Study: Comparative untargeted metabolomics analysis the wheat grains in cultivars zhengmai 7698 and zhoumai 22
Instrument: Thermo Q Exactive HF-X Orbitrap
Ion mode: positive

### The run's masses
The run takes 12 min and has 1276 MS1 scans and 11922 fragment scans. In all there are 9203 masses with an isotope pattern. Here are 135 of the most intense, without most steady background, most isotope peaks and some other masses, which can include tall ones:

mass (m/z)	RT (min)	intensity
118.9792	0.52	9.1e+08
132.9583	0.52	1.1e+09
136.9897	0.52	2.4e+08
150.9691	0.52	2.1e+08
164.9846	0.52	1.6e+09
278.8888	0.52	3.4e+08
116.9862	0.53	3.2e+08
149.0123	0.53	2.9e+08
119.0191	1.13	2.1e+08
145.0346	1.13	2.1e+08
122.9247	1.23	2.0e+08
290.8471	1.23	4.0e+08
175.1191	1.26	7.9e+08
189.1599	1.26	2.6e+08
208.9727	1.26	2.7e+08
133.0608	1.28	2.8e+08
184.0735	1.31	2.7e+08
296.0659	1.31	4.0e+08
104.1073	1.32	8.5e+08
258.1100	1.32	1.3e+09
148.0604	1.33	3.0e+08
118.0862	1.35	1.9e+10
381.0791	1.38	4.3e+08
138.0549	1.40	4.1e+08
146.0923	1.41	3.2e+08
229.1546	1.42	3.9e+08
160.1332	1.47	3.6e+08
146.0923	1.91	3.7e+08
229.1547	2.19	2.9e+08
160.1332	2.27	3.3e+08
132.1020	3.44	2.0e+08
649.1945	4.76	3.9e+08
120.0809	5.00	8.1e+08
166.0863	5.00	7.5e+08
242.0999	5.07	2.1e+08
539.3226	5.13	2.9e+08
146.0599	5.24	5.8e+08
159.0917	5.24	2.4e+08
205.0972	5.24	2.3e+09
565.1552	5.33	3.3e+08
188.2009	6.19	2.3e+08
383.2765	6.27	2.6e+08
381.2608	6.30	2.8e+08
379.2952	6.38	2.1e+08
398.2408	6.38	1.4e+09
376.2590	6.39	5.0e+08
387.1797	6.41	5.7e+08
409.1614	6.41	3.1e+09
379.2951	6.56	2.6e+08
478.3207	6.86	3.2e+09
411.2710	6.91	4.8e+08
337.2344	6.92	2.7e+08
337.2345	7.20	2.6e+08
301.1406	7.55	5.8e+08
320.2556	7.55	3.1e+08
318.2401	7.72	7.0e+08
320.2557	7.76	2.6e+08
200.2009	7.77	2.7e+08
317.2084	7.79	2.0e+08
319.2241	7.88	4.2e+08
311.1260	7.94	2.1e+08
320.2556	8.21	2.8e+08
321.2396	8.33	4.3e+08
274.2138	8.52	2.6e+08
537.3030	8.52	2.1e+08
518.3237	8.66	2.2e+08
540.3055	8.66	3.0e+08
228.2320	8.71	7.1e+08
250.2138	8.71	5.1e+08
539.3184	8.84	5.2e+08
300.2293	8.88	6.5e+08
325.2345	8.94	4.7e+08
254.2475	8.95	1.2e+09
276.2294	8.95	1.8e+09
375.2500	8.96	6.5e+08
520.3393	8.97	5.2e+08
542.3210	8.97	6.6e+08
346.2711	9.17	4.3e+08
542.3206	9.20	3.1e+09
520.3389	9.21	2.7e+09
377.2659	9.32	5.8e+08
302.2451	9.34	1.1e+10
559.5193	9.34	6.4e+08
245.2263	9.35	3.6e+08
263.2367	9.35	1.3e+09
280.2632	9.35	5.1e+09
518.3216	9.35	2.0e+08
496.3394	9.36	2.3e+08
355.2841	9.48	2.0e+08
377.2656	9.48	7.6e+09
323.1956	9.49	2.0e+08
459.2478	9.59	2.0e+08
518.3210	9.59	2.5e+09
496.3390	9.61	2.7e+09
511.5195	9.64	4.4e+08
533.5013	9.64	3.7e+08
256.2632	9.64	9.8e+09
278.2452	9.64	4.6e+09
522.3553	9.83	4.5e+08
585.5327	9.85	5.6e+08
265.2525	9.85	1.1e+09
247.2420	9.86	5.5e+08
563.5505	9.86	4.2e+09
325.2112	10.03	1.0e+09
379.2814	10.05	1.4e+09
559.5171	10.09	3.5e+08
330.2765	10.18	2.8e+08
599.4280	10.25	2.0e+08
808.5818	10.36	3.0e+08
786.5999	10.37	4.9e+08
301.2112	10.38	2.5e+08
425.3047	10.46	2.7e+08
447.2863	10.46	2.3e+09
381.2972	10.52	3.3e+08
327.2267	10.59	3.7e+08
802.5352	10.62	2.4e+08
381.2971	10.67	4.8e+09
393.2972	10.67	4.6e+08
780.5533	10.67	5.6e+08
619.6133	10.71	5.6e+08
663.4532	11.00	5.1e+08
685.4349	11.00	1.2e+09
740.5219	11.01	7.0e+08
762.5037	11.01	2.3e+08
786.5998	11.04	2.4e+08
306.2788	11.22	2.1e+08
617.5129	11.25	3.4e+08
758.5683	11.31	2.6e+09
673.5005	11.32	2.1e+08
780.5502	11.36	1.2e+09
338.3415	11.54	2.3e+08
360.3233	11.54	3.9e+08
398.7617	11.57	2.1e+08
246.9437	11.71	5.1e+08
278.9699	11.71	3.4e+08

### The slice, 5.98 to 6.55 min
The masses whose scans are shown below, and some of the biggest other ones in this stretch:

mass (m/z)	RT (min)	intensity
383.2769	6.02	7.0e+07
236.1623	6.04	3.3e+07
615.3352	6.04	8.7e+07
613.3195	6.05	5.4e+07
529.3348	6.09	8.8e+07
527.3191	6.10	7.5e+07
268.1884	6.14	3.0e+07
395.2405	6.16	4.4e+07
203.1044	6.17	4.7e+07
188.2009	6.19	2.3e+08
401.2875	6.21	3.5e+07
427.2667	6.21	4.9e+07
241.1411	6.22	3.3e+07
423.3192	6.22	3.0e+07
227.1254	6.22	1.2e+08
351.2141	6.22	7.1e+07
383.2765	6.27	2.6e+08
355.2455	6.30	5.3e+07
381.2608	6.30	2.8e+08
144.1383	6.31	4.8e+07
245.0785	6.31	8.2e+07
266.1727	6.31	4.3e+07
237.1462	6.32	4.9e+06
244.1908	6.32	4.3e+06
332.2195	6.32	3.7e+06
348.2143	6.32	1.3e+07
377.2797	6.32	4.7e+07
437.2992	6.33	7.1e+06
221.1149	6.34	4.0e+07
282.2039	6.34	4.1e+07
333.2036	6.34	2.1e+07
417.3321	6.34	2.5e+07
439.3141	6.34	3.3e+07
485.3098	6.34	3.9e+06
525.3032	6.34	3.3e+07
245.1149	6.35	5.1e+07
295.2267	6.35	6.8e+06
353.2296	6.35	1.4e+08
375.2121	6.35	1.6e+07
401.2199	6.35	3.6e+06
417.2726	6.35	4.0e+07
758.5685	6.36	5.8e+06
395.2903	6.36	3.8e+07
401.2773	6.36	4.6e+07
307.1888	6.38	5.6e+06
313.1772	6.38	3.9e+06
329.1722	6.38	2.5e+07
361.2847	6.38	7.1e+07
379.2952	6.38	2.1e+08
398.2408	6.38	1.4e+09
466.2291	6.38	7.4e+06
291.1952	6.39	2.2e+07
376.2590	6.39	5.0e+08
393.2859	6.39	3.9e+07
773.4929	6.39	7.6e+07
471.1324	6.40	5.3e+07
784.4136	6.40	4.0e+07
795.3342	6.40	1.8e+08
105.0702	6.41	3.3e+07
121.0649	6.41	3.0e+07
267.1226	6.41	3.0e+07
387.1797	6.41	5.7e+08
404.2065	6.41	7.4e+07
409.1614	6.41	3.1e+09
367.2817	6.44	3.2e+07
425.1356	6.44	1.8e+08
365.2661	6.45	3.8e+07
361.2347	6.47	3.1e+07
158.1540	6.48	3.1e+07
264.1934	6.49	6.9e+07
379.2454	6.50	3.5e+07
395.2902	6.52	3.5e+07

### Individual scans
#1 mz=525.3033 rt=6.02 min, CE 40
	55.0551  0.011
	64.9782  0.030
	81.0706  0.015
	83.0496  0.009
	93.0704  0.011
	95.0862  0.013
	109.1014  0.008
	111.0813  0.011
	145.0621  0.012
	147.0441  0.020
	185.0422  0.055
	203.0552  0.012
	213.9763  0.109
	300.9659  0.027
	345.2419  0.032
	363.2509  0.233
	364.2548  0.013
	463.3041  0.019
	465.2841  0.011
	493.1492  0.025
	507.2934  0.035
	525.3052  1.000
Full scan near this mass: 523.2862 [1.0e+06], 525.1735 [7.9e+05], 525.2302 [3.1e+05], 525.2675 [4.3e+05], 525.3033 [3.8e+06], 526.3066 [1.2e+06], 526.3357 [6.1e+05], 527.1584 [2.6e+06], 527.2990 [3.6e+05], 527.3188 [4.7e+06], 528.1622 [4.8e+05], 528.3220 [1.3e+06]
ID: Ion C26H46NaO9+, likely [M+Na]+ of C26H46O9; structure open.
Peak assignments: 55.0551 C4H7+; 81.0706 C6H9+; 93.0704 C7H9+; 95.0862 C7H11+; 111.0813 C7H11O+; 145.0621 C8H10NaO+; 147.0441 C9H7O2+; 185.0422 C6H10NaO5+; 203.0552 C8H11O6+; 345.2419 C20H34NaO3+; 363.2509 C20H36NaO4+; 463.3041 C25H44NaO6+ (CH2O3 lost); 465.2841 C24H42NaO7+ (C2H4O2 lost); 507.2934 C26H44NaO8+ (H2O lost); 525.3052 C26H46NaO9+ precursor

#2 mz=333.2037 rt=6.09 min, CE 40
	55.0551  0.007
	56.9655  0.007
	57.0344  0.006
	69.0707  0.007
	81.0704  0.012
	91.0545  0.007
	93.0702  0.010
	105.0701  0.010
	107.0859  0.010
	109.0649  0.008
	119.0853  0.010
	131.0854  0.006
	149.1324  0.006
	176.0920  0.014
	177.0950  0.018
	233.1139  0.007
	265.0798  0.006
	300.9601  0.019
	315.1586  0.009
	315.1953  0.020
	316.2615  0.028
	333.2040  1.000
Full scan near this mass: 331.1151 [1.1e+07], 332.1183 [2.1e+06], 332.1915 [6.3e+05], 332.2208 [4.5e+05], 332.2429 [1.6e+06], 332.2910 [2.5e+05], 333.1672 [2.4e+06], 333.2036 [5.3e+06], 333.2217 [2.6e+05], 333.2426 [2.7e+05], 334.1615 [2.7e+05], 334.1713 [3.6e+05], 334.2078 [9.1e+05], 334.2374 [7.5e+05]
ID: Tentative composition C18H30NaO4+.
Peak assignments: 55.0551 C4H7+; 57.0344 C3H5O+; 69.0707 C5H9+; 81.0704 C6H9+; 91.0545 C7H7+; 93.0702 C7H9+; 105.0701 C8H9+; 107.0859 C8H11+; 109.0649 C7H9O+; 119.0853 C9H11+; 131.0854 C10H11+; 149.1324 C11H17+; 315.1953 C18H28NaO3+ (H2O lost); 333.2040 C18H30NaO4+ precursor

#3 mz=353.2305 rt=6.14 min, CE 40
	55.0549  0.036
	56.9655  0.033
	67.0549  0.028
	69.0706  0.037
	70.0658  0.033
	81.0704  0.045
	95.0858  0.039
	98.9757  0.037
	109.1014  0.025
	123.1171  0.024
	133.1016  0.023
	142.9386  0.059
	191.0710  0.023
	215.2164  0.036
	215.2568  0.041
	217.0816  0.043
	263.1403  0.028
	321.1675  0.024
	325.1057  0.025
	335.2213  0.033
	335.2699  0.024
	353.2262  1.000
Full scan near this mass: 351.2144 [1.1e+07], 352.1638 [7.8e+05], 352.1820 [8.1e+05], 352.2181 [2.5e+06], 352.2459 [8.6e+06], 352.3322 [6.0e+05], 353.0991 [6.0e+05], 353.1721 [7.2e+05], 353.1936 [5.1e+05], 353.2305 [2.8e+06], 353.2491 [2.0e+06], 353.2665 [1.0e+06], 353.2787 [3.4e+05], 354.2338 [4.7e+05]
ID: Losses from the precursor: H2O to 335.2213. Fragments with one fitting formula: 133.1016 C10H13+, 123.1171 C9H15+, 109.1014 C8H13+, 95.0858 C7H11+, 81.0704 C6H9+, 70.0658 C4H8N+, 69.0706 C5H9+, 67.0549 C5H7+, 55.0549 C4H7+. Often a marker: 70.0658 (proline immonium); isomers are possible. No formula scored well. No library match. The spectrum may be mixed.

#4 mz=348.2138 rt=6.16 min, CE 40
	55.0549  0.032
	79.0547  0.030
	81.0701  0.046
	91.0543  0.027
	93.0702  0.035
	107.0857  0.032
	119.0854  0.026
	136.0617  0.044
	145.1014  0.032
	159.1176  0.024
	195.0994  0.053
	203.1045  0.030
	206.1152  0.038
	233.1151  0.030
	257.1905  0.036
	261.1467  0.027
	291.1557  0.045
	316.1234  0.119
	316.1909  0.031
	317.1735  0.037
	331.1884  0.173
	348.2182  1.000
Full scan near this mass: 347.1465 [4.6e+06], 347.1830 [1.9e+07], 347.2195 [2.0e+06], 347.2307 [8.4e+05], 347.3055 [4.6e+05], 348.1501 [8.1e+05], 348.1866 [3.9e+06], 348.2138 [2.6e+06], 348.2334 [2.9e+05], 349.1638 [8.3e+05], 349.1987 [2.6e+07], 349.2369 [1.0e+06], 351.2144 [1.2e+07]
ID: Losses from the precursor: NH3 to 331.1884. Fragments with one fitting formula: 145.1014 C11H13+, 119.0854 C9H11+, 107.0857 C8H11+, 93.0702 C7H9+, 91.0543 C7H7+, 81.0701 C6H9+, 79.0547 C6H7+, 55.0549 C4H7+. Often a marker: 91.0543 (benzyl or tropylium); isomers are possible. No formula scored well. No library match. The spectrum may be mixed.

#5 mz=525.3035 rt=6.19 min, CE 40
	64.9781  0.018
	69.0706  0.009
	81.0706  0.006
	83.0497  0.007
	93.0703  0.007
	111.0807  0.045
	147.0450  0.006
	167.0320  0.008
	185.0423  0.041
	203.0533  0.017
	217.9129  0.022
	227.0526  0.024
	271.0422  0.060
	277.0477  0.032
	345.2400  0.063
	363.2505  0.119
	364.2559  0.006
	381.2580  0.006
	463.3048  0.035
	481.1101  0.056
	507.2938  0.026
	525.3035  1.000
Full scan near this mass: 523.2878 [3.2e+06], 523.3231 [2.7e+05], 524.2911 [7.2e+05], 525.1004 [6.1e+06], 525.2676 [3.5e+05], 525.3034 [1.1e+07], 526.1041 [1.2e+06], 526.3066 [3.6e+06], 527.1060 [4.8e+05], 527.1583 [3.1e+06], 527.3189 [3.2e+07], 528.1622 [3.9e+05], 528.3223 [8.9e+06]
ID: Ion C26H46NaO9+, likely [M+Na]+ of C26H46O9; structure open.
Peak assignments: 69.0706 C5H9+; 81.0706 C6H9+; 83.0497 C5H7O+; 93.0703 C7H9+; 111.0807 C7H11O+; 147.0450 C9H7O2+; 167.0320 C6H8NaO4+; 185.0423 C6H10NaO5+; 203.0533 C6H12NaO6+; 227.0526 C8H12NaO6+; 271.0422 C9H12NaO8+; 345.2400 C20H34NaO3+; 363.2505 C20H36NaO4+; 463.3048 C25H44NaO6+ (CH2O3 lost); 507.2938 C26H44NaO8+ (H2O lost); 525.3035 C26H46NaO9+ precursor

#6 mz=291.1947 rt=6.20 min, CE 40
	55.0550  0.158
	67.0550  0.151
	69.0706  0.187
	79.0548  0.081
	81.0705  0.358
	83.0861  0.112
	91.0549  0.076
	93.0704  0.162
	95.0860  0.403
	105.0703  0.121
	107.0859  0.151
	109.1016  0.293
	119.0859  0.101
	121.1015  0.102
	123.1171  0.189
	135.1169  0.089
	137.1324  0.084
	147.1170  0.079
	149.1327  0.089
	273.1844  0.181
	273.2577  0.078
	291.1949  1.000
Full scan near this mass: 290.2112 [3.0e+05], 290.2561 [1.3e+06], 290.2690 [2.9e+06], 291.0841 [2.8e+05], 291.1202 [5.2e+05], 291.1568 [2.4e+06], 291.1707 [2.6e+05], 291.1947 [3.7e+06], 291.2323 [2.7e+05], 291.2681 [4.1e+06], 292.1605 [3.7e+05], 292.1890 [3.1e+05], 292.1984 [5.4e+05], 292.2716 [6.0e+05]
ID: Ion formula C18H27O3+; adduct and structure open.
Peak assignments: 55.0550 C4H7+; 67.0550 C5H7+; 69.0706 C5H9+; 79.0548 C6H7+; 81.0705 C6H9+; 83.0861 C6H11+; 91.0549 C7H7+; 93.0704 C7H9+; 95.0860 C7H11+; 105.0703 C8H9+; 107.0859 C8H11+; 109.1016 C8H13+; 119.0859 C9H11+; 121.1015 C9H13+; 123.1171 C9H15+; 135.1169 C10H15+; 137.1324 C10H17+; 147.1170 C11H15+; 149.1327 C11H17+; 291.1949 C18H27O3+ precursor

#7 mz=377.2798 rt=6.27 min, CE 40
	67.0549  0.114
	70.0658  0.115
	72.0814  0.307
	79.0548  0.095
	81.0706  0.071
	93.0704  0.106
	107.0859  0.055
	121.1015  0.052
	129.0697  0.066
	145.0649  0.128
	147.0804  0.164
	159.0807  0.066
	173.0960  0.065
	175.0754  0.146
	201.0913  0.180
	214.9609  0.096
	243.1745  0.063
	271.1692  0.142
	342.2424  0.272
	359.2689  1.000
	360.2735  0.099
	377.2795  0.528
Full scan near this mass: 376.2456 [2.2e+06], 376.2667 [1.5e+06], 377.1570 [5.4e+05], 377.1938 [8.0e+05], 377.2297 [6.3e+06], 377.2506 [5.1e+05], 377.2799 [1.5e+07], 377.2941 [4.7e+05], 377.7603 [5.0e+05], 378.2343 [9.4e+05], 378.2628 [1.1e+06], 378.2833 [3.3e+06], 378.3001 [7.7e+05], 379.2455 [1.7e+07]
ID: Ion formula C22H37N2O3+; adduct and structure open.
Peak assignments: 67.0549 C5H7+; 70.0658 C4H8N+; 72.0814 C4H10N+; 79.0548 C6H7+; 81.0706 C6H9+; 93.0704 C7H9+; 107.0859 C8H11+; 121.1015 C9H13+; 129.0697 C10H9+; 145.0649 C10H9O+; 147.0804 C10H11O+; 159.0807 C11H11O+; 173.0960 C12H13O+; 175.0754 C11H11O2+; 201.0913 C13H13O2+; 243.1745 C17H23O+; 342.2424 C22H32NO2+ (H2O + NH3 lost); 359.2689 C22H35N2O2+ (H2O lost); 377.2795 C22H37N2O3+ precursor

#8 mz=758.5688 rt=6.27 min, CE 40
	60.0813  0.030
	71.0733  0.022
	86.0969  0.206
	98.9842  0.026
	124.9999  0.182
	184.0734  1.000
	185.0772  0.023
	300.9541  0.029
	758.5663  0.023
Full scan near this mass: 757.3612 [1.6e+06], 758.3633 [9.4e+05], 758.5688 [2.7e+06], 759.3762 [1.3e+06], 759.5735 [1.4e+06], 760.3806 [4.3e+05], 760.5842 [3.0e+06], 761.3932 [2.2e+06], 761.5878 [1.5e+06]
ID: PC 34:2, C42H80NO8P, [M+H]+; phosphatidylcholine by its class-specific fragments.
Peak assignments: 86.0969 C5H12N+; 124.9999 C2H6O4P+; 184.0734 C5H15NO4P+; 758.5663 C42H81NO8P+ precursor

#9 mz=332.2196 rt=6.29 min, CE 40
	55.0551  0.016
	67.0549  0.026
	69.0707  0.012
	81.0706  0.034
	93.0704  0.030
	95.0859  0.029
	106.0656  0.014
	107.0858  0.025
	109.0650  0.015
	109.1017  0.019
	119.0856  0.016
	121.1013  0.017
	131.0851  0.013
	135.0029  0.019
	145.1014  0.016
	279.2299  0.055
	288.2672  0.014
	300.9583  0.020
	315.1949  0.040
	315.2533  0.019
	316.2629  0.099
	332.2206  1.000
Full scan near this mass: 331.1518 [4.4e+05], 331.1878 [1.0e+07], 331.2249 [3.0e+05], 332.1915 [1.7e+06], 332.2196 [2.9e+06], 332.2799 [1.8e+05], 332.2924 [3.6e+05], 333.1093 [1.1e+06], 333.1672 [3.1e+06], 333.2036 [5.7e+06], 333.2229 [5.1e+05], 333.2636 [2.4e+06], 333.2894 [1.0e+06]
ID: Ion formula C18H31NNaO3+; adduct and structure open. Another ion of the same compound would help confirm this.
Peak assignments: 55.0551 C4H7+; 67.0549 C5H7+; 69.0707 C5H9+; 81.0706 C6H9+; 93.0704 C7H9+; 95.0859 C7H11+; 106.0656 C7H8N+; 107.0858 C8H11+; 109.0650 C7H9O+; 109.1017 C8H13+; 119.0856 C9H11+; 121.1013 C9H13+; 131.0851 C10H11+; 145.1014 C11H13+; 315.1949 C18H28NaO3+ (NH3 lost); 332.2206 C18H31NNaO3+ precursor

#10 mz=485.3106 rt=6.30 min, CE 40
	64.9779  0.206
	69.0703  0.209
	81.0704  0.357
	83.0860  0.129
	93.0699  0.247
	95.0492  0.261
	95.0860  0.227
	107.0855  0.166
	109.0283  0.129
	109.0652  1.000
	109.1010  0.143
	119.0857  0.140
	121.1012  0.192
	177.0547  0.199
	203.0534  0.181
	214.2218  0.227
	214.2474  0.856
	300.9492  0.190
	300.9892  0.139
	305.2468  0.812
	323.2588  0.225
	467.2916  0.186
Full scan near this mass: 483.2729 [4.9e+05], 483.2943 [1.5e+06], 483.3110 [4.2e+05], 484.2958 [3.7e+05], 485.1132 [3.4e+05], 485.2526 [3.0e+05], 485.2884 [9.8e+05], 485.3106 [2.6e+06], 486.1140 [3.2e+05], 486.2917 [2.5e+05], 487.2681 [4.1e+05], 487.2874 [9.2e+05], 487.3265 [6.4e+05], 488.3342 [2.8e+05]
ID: Losses from the precursor: C6H10O5 to 323.2588, C6H12O6 to 305.2468. Fragments with one fitting formula: 121.1012 C9H13+, 119.0857 C9H11+, 109.1010 C8H13+, 109.0652 C7H9O+, 107.0855 C8H11+, 95.0860 C7H11+, 95.0492 C6H7O+, 93.0699 C7H9+, 83.0860 C6H11+, 81.0704 C6H9+, 69.0703 C5H9+. No formula scored well. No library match.

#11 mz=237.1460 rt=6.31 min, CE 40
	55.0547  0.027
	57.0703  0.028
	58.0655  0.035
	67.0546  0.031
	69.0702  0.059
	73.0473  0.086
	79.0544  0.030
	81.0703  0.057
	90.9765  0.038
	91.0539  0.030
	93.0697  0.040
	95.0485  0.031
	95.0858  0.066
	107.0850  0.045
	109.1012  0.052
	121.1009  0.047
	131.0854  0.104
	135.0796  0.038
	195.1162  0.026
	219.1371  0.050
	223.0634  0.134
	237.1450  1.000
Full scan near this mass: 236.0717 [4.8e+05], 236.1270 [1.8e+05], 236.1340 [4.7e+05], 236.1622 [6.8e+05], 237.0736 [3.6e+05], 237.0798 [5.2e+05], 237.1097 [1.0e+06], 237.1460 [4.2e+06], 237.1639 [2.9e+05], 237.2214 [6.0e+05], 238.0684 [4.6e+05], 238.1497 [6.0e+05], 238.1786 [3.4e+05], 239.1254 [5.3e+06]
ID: Losses from the precursor: H2O to 219.1371. Fragments with one fitting formula: 109.1012 C8H13+, 95.0858 C7H11+, 81.0703 C6H9+, 69.0702 C5H9+, 67.0546 C5H7+, 58.0655 C3H8N+, 57.0703 C4H9+, 55.0547 C4H7+. No formula scored well. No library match.

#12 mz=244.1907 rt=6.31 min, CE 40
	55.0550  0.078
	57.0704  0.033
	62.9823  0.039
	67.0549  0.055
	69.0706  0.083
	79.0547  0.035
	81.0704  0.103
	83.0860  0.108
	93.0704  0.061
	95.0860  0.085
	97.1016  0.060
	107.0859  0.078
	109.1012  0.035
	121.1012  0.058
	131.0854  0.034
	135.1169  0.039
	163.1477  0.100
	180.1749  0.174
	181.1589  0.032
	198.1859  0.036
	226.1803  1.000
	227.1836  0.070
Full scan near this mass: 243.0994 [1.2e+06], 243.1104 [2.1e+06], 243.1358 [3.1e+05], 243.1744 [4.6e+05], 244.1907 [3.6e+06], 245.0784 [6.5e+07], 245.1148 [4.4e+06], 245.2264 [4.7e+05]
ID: Ion C13H26NO3+, likely [M+H]+ of C13H25NO3; structure open. Likely class: Fatty Acyls.
Peak assignments: 55.0550 C4H7+; 67.0549 C5H7+; 69.0706 C5H9+; 81.0704 C6H9+; 83.0860 C6H11+; 93.0704 C7H9+; 95.0860 C7H11+; 97.1016 C7H13+; 107.0859 C8H11+; 121.1012 C9H13+; 163.1477 C12H19+; 180.1749 C12H22N+ (CH2O2 + H2O lost); 226.1803 C13H24NO2+ (H2O lost)
Chance of each structure for C13H25NO3 [M+H]+: 13-amino-13-oxotridecanoic acid, NC(=O)CCCCCCCCCCCC(=O)O (in silico): 21%; none of these: 79%

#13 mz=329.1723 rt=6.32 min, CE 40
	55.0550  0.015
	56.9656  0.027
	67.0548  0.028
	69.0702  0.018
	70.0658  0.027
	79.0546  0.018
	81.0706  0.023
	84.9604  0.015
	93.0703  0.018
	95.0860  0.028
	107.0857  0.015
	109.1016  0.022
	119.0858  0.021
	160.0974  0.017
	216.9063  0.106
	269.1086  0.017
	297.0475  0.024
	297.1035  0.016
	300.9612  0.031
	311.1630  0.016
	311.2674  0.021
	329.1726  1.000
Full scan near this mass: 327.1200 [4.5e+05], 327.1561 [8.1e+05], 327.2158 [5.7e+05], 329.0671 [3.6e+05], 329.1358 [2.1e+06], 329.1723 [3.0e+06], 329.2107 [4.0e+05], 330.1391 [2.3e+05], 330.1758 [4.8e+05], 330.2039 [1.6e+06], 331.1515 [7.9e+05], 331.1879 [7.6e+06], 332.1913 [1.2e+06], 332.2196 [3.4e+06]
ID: Losses from the precursor: H2O to 311.1630. Fragments with one fitting formula: 160.0974 C7H14NO3+, 119.0858 C9H11+, 109.1016 C8H13+, 107.0857 C8H11+, 95.0860 C7H11+, 93.0703 C7H9+, 81.0706 C6H9+, 79.0546 C6H7+, 70.0658 C4H8N+, 69.0702 C5H9+, 67.0548 C5H7+, 55.0550 C4H7+. Often a marker: 70.0658 (proline immonium); isomers are possible. No formula scored well. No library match.

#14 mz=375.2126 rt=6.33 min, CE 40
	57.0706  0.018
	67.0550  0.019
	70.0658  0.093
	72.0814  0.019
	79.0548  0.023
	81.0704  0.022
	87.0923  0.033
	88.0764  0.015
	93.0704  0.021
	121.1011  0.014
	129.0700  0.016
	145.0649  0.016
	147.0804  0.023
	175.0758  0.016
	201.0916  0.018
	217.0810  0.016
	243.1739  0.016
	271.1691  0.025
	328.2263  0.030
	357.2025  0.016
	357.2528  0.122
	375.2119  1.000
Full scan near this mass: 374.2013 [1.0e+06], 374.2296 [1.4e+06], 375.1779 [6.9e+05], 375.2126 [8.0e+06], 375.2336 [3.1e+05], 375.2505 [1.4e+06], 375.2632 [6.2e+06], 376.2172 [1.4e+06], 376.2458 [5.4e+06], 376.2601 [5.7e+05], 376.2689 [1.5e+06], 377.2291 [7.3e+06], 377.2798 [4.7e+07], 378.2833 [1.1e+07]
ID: Fragments with one fitting formula: 129.0700 C10H9+, 121.1011 C9H13+, 93.0704 C7H9+, 88.0764 C4H10NO+, 87.0923 C4H11N2+, 81.0704 C6H9+, 79.0548 C6H7+, 72.0814 C4H10N+, 70.0658 C4H8N+, 67.0550 C5H7+, 57.0706 C4H9+. Often a marker: 70.0658 (proline immonium); isomers are possible. No formula scored well. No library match. The spectrum may be mixed.

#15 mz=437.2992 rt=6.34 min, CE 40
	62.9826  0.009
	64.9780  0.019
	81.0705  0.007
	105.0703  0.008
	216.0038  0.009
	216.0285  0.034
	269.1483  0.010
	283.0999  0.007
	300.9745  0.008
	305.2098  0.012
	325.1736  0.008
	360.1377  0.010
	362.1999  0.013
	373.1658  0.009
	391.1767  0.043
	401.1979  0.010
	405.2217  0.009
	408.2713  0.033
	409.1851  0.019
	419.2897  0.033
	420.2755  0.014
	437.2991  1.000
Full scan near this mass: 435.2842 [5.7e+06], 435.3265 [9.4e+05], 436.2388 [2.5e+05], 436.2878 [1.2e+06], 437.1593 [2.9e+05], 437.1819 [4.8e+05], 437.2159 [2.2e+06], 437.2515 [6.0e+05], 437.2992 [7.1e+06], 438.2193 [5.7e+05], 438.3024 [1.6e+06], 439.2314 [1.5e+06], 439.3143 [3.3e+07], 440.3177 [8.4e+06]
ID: Tentative composition C22H42N2NaO5+.

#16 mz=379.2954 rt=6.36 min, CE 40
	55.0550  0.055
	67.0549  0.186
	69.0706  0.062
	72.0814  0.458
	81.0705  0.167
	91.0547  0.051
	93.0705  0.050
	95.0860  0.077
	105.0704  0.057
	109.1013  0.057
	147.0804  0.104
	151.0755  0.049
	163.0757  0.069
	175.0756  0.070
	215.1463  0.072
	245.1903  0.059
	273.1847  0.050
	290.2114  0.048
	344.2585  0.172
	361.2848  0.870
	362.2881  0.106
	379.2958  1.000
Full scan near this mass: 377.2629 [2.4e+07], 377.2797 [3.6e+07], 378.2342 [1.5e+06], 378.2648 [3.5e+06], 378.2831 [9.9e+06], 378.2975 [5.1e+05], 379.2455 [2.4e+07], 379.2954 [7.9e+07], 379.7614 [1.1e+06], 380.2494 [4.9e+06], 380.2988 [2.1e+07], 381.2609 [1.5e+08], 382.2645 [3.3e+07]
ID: Tentative composition C22H39N2O3+.
Peak assignments: 55.0550 C4H7+; 67.0549 C5H7+; 69.0706 C5H9+; 72.0814 C4H10N+; 81.0705 C6H9+; 91.0547 C7H7+; 93.0705 C7H9+; 95.0860 C7H11+; 105.0704 C8H9+; 109.1013 C8H13+; 147.0804 C10H11O+; 151.0755 C9H11O2+; 163.0757 C10H11O2+; 175.0756 C11H11O2+; 245.1903 C17H25O+; 290.2114 C18H28NO2+ (C4H11NO lost); 344.2585 C22H34NO2+ (H2O + NH3 lost); 361.2848 C22H37N2O2+ (H2O lost); 379.2958 C22H39N2O3+ precursor

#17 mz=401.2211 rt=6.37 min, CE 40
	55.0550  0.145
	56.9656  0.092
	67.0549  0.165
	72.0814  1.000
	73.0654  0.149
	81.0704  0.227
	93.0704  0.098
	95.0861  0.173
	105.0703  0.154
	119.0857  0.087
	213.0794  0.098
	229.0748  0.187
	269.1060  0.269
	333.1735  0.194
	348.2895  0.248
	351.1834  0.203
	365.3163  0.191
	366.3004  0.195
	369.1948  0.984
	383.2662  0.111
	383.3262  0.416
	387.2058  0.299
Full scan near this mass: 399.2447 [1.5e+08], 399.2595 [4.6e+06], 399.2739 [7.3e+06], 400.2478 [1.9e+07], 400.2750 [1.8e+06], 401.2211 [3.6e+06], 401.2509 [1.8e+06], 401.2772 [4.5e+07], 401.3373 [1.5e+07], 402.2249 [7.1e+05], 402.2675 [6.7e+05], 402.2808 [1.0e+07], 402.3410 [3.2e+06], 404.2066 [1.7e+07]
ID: Losses from the precursor: CH4O to 369.1948. Fragments with one fitting formula: 119.0857 C9H11+, 105.0703 C8H9+, 95.0861 C7H11+, 93.0704 C7H9+, 81.0704 C6H9+, 73.0654 C4H9O+, 72.0814 C4H10N+, 67.0549 C5H7+, 55.0550 C4H7+. No formula scored well. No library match. The spectrum may be mixed.

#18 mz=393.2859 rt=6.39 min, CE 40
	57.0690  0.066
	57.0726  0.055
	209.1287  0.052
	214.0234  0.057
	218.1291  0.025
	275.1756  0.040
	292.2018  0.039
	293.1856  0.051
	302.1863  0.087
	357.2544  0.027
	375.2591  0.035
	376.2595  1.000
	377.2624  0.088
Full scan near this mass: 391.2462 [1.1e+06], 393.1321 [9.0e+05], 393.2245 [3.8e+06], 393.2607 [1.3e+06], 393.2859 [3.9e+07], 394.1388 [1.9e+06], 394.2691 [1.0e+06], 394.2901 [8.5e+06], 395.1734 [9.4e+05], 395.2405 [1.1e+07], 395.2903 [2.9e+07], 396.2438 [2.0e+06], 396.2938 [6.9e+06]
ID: Tentatively CC(C)(C)C(=O)Nc1cc(NC(=O)C(C)(C)C)cc(NC(=O)C(C)(C)C)c1 (C21H33N3O3, [M+NH4]+). Likely class: Benzene and substituted derivatives.
Peak assignments: 209.1287 C11H17N2O2+; 293.1856 C16H25N2O3+; 376.2595 C21H34N3O3+ (NH3 lost)
Chance of each structure for C21H33N3O3 [M+NH4]+: CC(C)(C)C(=O)Nc1cc(NC(=O)C(C)(C)C)cc(NC(=O)C(C)(C)C)c1: 65%; N-[3,5-bis(2-methylbutanoylamino)phenyl]-2-methylbutanamide, CCC(C)C(=O)Nc1cc(NC(=O)C(C)CC)cc(NC(=O)C(C)CC)c1: 5%; none of these: 30%

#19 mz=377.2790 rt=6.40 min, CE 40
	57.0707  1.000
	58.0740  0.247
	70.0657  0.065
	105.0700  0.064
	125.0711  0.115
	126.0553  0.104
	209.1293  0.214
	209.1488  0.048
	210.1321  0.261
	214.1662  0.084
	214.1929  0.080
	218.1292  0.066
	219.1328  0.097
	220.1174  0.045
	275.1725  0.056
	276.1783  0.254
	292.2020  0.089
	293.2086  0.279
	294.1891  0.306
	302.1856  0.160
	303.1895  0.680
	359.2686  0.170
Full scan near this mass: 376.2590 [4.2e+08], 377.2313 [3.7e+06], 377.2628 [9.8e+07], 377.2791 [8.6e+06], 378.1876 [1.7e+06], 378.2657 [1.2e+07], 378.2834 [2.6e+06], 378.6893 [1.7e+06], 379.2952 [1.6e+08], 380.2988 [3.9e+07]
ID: Tentative composition C22H37N2O3+. A better scan would help confirm this. The spectrum may be mixed.

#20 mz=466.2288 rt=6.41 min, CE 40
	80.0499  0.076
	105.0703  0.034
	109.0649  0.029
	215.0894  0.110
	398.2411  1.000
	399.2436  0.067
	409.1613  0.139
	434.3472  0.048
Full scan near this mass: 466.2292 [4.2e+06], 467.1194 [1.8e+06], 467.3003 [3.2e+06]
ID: Fragments with one fitting formula: 80.0499 C5H6N+. Formula candidates: C24H37ClN3O2S+ 0.13. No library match.

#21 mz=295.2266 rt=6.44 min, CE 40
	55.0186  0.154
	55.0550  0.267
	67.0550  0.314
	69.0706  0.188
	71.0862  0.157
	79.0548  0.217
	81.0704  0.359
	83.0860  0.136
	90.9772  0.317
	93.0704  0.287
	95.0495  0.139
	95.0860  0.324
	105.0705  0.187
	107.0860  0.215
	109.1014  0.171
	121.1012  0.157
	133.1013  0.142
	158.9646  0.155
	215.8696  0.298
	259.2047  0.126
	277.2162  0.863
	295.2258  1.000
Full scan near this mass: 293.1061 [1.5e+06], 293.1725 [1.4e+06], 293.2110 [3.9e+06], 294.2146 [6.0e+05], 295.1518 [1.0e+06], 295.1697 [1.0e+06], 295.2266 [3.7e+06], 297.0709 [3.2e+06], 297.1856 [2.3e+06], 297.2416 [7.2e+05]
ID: Level 3: C18H30O3 | [M+H]+ | FA 18:3;O or isomer. Compound class: fatty acid.
Peak assignments: 55.0550 C4H7+; 67.0550 C5H7+; 69.0706 C5H9+; 71.0862 C5H11+; 79.0548 C6H7+; 81.0704 C6H9+; 83.0860 C6H11+; 93.0704 C7H9+; 95.0495 C6H7O+; 95.0860 C7H11+; 105.0705 C8H9+; 107.0860 C8H11+; 109.1014 C8H13+; 121.1012 C9H13+; 133.1013 C10H13+; 277.2162 C18H29O2+ (H2O lost); 295.2258 C18H31O3+ precursor

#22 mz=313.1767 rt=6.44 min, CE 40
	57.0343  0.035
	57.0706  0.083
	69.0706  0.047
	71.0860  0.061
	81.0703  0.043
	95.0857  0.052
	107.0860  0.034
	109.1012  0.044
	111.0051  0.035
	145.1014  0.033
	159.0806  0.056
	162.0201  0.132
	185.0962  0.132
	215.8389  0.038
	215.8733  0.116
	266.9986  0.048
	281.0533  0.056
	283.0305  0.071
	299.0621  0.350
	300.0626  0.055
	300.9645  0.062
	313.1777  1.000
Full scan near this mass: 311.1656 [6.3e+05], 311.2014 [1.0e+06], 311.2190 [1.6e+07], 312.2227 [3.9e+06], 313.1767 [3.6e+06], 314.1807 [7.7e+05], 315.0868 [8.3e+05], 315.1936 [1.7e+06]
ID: Fragments with one fitting formula: 145.1014 C11H13+, 109.1012 C8H13+, 107.0860 C8H11+, 95.0857 C7H11+, 81.0703 C6H9+, 71.0860 C5H11+, 69.0706 C5H9+, 57.0706 C4H9+, 57.0343 C3H5O+. No formula scored well. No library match.

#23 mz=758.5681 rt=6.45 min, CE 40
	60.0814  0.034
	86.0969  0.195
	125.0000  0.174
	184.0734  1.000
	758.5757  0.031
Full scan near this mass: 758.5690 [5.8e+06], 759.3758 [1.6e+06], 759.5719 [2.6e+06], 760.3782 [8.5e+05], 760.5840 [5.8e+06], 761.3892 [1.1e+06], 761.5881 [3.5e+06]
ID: Lipid: PC 34:2 (C42H80NO8P, [M+H]+).
Peak assignments: 86.0969 C5H12N+; 125.0000 C2H6O4P+; 184.0734 C5H15NO4P+; 758.5757 C42H81NO8P+ precursor

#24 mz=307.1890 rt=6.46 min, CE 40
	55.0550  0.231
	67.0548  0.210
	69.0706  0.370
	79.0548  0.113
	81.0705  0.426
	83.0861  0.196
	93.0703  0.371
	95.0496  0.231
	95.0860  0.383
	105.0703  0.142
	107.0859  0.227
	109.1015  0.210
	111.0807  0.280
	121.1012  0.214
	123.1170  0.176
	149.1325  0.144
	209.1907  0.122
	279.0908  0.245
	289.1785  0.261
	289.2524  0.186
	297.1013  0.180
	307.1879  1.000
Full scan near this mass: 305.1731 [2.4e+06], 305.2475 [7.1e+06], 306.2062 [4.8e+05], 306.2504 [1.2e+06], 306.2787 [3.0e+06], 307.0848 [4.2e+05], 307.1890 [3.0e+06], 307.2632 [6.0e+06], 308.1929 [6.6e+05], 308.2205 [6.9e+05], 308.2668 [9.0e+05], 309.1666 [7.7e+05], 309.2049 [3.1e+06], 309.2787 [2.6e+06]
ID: Losses from the precursor: H2O to 289.1785. Fragments with one fitting formula: 149.1325 C11H17+, 123.1170 C9H15+, 121.1012 C9H13+, 111.0807 C7H11O+, 109.1015 C8H13+, 107.0859 C8H11+, 105.0703 C8H9+, 95.0860 C7H11+, 95.0496 C6H7O+, 93.0703 C7H9+, 83.0861 C6H11+, 81.0705 C6H9+, 79.0548 C6H7+, 69.0706 C5H9+, 67.0548 C5H7+, 55.0550 C4H7+. No formula scored well. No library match. The spectrum may be mixed.

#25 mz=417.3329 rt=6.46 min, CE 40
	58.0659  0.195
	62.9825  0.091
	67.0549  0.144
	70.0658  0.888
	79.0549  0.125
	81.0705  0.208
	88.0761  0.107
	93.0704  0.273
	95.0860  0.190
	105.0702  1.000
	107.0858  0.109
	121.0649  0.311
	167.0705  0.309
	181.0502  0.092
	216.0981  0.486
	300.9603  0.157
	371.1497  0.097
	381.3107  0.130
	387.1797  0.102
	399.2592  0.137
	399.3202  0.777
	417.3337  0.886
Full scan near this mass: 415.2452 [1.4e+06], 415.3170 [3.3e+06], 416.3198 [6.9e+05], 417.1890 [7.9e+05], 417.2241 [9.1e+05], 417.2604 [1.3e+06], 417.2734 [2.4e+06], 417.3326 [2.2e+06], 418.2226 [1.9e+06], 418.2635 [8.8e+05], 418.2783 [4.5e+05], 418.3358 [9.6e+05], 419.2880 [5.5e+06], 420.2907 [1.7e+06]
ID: Fragments with one fitting formula: 121.0649 C8H9O+, 107.0858 C8H11+, 105.0702 C8H9+, 95.0860 C7H11+, 93.0704 C7H9+, 88.0761 C4H10NO+, 81.0705 C6H9+, 79.0549 C6H7+, 70.0658 C4H8N+, 67.0549 C5H7+, 58.0659 C3H8N+. Often a marker: 70.0658 (proline immonium); isomers are possible. No formula scored well. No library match. The spectrum may be mixed.

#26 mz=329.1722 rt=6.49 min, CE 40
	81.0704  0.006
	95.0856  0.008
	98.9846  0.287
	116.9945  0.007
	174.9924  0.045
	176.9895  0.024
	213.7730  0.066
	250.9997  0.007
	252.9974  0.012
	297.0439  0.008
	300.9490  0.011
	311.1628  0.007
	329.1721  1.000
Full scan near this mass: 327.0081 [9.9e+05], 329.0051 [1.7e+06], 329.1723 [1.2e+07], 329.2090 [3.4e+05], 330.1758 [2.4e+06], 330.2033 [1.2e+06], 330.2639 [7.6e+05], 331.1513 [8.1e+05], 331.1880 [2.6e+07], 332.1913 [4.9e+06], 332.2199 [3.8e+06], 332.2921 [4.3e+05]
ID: Formula candidates: C13H30O7P+ 0.59. If right, neutral C13H29O7P, [M+H]+. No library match.

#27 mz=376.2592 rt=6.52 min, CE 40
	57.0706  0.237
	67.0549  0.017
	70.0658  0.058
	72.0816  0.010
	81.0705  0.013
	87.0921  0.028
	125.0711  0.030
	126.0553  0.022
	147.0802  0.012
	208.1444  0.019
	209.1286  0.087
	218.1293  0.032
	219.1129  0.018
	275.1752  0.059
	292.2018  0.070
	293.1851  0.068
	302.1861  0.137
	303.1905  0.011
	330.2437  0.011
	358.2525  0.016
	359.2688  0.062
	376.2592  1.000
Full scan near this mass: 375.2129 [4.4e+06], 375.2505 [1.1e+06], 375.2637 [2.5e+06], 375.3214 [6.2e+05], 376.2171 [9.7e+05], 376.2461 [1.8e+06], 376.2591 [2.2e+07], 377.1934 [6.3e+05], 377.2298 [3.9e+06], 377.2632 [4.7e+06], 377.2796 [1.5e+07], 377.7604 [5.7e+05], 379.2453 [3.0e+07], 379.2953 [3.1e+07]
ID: Appears at about the same time as scan 18, and together they fit one molecule, C21H33N3O3, as [M+NH4]+ there and [M+H]+ here. That would make the ion C21H34N3O3+.
Peak assignments: 57.0706 C4H9+; 67.0549 C5H7+; 70.0658 C4H8N+; 72.0816 C4H10N+; 81.0705 C6H9+; 87.0921 C4H11N2+; 125.0711 C6H9N2O+; 126.0553 C6H8NO2+; 147.0802 C10H11O+; 208.1444 C11H18N3O+; 209.1286 C11H17N2O2+; 218.1293 C12H16N3O+; 219.1129 C12H15N2O2+; 275.1752 C16H23N2O2+; 292.2018 C16H26N3O2+ (C5H8O lost); 302.1861 C17H24N3O2+ (C4H10O lost); 376.2592 C21H34N3O3+ precursor

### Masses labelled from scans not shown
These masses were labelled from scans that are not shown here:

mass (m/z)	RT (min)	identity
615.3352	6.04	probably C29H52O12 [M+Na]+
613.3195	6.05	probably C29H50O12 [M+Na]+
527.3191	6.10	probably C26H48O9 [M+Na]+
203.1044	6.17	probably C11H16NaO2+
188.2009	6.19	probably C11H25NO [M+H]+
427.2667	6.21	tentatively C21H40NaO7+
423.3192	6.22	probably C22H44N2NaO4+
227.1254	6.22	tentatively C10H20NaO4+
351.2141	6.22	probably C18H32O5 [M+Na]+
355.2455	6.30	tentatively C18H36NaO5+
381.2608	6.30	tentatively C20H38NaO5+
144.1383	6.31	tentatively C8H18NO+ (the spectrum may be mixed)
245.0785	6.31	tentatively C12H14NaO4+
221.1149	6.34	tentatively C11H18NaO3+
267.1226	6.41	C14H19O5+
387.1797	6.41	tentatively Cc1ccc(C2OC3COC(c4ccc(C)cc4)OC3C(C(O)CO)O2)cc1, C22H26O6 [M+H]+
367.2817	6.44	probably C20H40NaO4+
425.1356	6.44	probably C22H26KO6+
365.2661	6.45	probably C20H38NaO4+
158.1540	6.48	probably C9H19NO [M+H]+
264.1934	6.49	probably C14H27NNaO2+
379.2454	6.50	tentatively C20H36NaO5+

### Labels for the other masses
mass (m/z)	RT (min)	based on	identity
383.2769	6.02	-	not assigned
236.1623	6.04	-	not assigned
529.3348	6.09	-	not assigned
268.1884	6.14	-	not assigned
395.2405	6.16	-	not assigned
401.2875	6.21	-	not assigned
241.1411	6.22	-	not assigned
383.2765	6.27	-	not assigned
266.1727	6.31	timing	probably [M+Na]+ of the molecule that gives 244.1908 (C13H25NO3)
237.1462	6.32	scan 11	not assigned
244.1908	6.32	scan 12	probably C13H25NO3 [M+H]+
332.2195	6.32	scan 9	probably C18H31NNaO3+
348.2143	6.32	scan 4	not assigned
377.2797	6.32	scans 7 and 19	C22H37N2O3+
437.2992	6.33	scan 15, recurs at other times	tentatively C22H42N2NaO5+ (perhaps background, or a peak's tail)
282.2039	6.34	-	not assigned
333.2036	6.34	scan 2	tentatively C18H30NaO4+
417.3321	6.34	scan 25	not assigned
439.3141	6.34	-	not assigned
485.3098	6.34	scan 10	not assigned
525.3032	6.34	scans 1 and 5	probably C26H46O9 [M+Na]+
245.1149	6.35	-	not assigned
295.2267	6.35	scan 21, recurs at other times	tentatively FA 18:3;O or an isomer, C18H30O3 [M+H]+ (perhaps background, or a peak's tail)
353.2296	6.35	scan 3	not assigned
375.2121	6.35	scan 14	not assigned
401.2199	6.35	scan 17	not assigned
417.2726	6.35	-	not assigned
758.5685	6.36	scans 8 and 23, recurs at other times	PC 34:2, C42H80NO8P [M+H]+ (perhaps background, or a peak's tail)
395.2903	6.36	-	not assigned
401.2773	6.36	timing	probably [M+Na]+ of the molecule that gives 379.2952 (tentatively C22H38N2O3)
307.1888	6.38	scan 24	not assigned
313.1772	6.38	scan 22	not assigned
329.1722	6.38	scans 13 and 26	not assigned
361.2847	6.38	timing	probably [M+H-H2O]+ of the molecule that gives 379.2952 (tentatively C22H38N2O3)
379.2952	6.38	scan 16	tentatively C22H39N2O3+, which with 401.2773 and 361.2847 fits [M+H]+ of C22H38N2O3
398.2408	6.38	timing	probably [M+Na]+ of the molecule that gives 393.2859 (C21H33N3O3), usually a lab contaminant
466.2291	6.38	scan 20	not assigned
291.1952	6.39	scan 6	C18H27O3+
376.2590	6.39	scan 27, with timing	probably [M+H]+ of the molecule that gives 393.2859 (C21H33N3O3), usually a lab contaminant
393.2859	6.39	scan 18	tentatively CC(C)(C)C(=O)Nc1cc(NC(=O)C(C)(C)C)cc(NC(=O)C(C)(C)C)c1, C21H33N3O3 [M+NH4]+, usually a lab contaminant
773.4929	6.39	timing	probably [2M+Na]+ of the molecule that gives 393.2859 (C21H33N3O3), usually a lab contaminant
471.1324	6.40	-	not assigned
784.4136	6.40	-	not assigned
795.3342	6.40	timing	probably [2M+Na]+ of the molecule that gives 387.1797 (C22H26O6)
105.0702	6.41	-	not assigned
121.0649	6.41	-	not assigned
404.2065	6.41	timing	probably [M+NH4]+ of the molecule that gives 387.1797 (C22H26O6)
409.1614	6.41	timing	probably [M+Na]+ of the molecule that gives 387.1797 (C22H26O6)
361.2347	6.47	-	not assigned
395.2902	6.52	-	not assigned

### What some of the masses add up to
- At 6.32 min, 2 masses probably come from one molecule, C13H25NO3: 244.1908 [M+H]+ and 266.1727 [M+Na]+.
- At 6.38 min, 3 masses probably come from one molecule, C22H38N2O3: 379.2952 [M+H]+, 401.2773 [M+Na]+ and 361.2847 [M+H-H2O]+.
- At 6.39 min, 4 masses probably come from one molecule, tentatively CC(C)(C)C(=O)Nc1cc(NC(=O)C(C)(C)C)cc(NC(=O)C(C)(C)C)c1 (C21H33N3O3), usually a lab contaminant: 393.2859 [M+NH4]+, 376.2590 [M+H]+, 398.2408 [M+Na]+ and 773.4929 [2M+Na]+.
- At 6.41 min, 4 masses probably come from one molecule, tentatively Cc1ccc(C2OC3COC(c4ccc(C)cc4)OC3C(C(O)CO)O2)cc1 (C22H26O6): 387.1797 [M+H]+, 409.1614 [M+Na]+, 404.2065 [M+NH4]+ and 795.3342 [2M+Na]+.